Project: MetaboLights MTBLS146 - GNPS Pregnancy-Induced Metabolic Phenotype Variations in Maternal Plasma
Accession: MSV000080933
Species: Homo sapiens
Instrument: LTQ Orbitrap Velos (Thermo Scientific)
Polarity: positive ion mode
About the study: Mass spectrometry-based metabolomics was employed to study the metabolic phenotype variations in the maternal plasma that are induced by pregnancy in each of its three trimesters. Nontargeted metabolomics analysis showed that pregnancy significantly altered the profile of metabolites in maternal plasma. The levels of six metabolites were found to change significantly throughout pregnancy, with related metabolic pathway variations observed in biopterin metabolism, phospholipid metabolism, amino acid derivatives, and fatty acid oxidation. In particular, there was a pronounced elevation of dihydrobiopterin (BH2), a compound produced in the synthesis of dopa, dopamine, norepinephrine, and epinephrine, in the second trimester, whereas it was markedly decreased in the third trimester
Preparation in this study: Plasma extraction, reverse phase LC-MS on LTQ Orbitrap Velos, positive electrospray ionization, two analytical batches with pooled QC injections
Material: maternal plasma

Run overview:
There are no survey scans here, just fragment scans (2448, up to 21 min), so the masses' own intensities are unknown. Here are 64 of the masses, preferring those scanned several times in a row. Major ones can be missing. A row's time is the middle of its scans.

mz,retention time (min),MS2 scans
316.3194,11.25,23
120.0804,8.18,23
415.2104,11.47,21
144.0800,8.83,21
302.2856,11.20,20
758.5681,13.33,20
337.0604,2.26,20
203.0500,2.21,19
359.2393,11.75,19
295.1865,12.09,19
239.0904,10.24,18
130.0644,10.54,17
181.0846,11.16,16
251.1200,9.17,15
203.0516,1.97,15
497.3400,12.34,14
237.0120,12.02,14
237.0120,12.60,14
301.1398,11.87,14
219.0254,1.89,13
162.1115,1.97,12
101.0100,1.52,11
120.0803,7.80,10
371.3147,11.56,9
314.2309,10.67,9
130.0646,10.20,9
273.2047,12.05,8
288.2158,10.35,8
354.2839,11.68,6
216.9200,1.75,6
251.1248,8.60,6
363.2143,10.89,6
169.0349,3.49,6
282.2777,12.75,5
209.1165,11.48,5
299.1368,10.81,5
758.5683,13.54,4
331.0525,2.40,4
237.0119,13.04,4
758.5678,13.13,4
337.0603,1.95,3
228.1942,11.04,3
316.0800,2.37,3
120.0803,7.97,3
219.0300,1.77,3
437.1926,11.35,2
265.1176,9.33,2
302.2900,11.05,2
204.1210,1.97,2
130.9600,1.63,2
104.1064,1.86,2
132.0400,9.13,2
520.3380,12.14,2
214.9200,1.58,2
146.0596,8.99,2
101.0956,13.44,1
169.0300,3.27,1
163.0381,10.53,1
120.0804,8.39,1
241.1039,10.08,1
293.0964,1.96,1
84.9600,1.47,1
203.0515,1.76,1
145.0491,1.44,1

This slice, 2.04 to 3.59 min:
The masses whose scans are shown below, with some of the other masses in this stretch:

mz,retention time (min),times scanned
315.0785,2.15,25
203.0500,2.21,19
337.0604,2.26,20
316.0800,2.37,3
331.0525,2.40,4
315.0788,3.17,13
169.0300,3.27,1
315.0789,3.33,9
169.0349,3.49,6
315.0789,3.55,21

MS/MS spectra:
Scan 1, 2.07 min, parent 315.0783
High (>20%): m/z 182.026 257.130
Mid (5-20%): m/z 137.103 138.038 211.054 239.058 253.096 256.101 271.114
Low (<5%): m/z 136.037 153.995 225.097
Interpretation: Ion formula probably C10H16N2NaO8+. A better scan would help confirm this. Some main peaks are unassigned, so the spectrum may be mixed.

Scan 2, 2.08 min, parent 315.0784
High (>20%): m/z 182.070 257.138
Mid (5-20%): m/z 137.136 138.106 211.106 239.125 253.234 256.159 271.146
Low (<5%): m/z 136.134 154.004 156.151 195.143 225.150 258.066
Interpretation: Ion formula probably C10H16N2NaO8+. A better scan would help confirm this. Some main peaks are unassigned, so the spectrum may be mixed.

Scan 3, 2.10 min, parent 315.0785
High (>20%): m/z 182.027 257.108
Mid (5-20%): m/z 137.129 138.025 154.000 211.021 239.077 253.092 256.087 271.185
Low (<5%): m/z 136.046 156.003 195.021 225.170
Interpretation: Ion formula probably C10H16N2NaO8+. A better scan would help confirm this. Some main peaks are unassigned, so the spectrum may be mixed.

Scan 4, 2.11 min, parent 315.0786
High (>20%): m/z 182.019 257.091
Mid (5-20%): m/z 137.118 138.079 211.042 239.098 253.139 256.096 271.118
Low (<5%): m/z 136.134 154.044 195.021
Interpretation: Ion formula probably C10H16N2NaO8+. A better scan would help confirm this. Some main peaks are unassigned, so the spectrum may be mixed.

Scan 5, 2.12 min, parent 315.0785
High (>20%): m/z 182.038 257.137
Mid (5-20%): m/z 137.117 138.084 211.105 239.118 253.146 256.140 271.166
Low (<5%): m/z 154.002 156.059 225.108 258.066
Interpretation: Ion formula probably C10H16N2NaO8+. A better scan would help confirm this. Some main peaks are unassigned, so the spectrum may be mixed.

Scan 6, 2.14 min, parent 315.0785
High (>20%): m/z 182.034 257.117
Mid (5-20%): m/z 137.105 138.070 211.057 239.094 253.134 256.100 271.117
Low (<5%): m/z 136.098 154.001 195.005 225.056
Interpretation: Ion formula probably C10H16N2NaO8+. A better scan would help confirm this. Some main peaks are unassigned, so the spectrum may be mixed.

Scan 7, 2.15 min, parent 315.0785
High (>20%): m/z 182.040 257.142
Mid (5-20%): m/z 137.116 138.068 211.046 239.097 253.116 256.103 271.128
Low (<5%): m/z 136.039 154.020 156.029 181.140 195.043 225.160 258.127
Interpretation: Ion formula probably C10H16N2NaO8+. A better scan would help confirm this. Some main peaks are unassigned, so the spectrum may be mixed.

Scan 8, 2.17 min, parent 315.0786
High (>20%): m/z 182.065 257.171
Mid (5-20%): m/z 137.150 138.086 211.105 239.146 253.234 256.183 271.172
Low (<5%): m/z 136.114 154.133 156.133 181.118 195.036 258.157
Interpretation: Ion formula probably C10H16N2NaO8+. A better scan would help confirm this. Some main peaks are unassigned, so the spectrum may be mixed.

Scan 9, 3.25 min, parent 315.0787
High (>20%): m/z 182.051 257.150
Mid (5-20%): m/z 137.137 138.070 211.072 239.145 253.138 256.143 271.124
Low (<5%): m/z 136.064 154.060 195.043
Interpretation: Composition C10H16N2NaO8+; not identified further. A better scan would help confirm this. Some main peaks are unassigned, so the spectrum may be mixed.

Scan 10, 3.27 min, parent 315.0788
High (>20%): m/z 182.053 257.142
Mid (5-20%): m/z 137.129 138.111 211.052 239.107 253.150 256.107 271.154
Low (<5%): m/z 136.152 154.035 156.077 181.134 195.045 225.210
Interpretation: Composition C10H16N2NaO8+; not identified further. A better scan would help confirm this. Some main peaks are unassigned, so the spectrum may be mixed.

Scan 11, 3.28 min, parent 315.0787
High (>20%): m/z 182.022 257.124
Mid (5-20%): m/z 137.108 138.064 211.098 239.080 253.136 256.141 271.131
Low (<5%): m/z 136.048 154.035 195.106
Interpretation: Ion formula probably C10H16N2NaO8+. A better scan would help confirm this. Some main peaks are unassigned, so the spectrum may be mixed.

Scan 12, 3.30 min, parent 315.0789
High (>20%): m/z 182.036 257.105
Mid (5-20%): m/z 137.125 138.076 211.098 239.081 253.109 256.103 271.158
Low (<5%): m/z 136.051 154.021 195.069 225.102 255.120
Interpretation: Ion formula probably C10H16N2NaO8+. A better scan would help confirm this. Some main peaks are unassigned, so the spectrum may be mixed.

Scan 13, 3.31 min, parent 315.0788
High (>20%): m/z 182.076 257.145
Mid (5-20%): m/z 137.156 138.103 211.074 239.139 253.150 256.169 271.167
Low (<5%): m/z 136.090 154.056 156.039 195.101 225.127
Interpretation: Composition C10H16N2NaO8+; not identified further. A better scan would help confirm this. Some main peaks are unassigned, so the spectrum may be mixed.

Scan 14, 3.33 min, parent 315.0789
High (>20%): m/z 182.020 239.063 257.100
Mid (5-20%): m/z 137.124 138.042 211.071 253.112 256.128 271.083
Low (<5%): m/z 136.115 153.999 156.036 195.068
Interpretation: Ion formula probably C10H16N2NaO8+. A better scan would help confirm this. Some main peaks are unassigned, so the spectrum may be mixed.

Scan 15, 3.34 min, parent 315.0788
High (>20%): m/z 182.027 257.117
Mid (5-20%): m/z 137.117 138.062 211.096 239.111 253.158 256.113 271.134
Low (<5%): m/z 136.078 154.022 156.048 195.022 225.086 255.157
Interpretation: Composition C10H16N2NaO8+; not identified further. A better scan would help confirm this. Some main peaks are unassigned, so the spectrum may be mixed.

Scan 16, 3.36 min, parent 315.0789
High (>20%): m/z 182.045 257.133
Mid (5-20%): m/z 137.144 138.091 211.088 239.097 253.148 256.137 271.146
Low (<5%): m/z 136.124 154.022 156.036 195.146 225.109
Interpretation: Ion formula probably C10H16N2NaO8+. A better scan would help confirm this. Some main peaks are unassigned, so the spectrum may be mixed.

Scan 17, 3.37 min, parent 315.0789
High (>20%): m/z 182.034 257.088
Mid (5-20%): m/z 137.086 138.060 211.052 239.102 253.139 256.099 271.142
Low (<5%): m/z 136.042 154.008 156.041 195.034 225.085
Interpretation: Likely EDTA, O=C(O)CN(CCN(CC(=O)O)CC(=O)O)CC(=O)O (C10H16N2O8, [M+Na]+). A better scan would help confirm this. Confidence 0.79.
Candidates for C10H16N2O8 [M+Na]+, with the chance of each: EDTA, O=C(O)CN(CCN(CC(=O)O)CC(=O)O)CC(=O)O, p=0.79 | none of these, p=0.21

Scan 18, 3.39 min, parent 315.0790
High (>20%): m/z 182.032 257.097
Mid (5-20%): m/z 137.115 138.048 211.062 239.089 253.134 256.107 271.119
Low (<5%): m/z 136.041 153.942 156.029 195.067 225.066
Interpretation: Ion formula probably C10H16N2NaO8+. A better scan would help confirm this. Some main peaks are unassigned, so the spectrum may be mixed.

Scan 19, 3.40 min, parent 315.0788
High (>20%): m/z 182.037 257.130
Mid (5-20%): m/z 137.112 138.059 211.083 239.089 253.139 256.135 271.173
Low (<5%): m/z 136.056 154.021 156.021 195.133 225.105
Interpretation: Ion formula probably C10H16N2NaO8+. A better scan would help confirm this. Some main peaks are unassigned, so the spectrum may be mixed.

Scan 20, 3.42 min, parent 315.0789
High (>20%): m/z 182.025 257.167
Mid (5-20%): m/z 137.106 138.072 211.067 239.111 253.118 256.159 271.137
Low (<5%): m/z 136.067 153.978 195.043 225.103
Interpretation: Ion formula probably C10H16N2NaO8+. A better scan would help confirm this. Some main peaks are unassigned, so the spectrum may be mixed.

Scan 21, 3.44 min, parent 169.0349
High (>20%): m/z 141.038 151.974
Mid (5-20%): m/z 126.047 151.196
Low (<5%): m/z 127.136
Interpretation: Composition C5H5N4O3+; not identified further. A better scan would help confirm this.

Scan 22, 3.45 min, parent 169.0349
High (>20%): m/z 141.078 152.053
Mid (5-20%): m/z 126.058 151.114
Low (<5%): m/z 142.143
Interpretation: Composition C5H5N4O3+; not identified further. A better scan would help confirm this. Some main peaks are unassigned, so the spectrum may be mixed.

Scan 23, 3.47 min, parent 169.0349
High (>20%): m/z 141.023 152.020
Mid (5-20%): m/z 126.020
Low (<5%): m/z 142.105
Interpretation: Composition C5H5N4O3+; not identified further. A better scan would help confirm this. Some main peaks are unassigned, so the spectrum may be mixed.

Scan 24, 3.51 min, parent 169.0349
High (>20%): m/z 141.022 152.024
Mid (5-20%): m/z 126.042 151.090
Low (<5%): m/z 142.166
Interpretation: Ion formula probably C5H5N4O3+. A better scan would help confirm this. Some main peaks are unassigned, so the spectrum may be mixed.

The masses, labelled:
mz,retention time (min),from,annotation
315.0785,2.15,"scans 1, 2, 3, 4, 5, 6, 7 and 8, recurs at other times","tentatively C10H16N2NaO8+ (the spectrum may be mixed) (perhaps background, or a peak's tail)"
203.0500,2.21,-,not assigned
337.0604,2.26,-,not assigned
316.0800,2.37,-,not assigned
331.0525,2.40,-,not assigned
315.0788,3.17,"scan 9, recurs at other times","probably C10H16N2NaO8+ (the spectrum may be mixed) (perhaps background, or a peak's tail)"
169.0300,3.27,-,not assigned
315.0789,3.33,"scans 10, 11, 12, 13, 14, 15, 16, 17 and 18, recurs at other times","likely EDTA, C10H16N2O8 [M+Na]+, usually a lab contaminant (perhaps background, or a peak's tail)"
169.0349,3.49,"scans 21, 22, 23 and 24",probably C5H5N4O3+
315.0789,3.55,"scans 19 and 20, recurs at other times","tentatively C10H16N2NaO8+ (the spectrum may be mixed) (perhaps background, or a peak's tail)"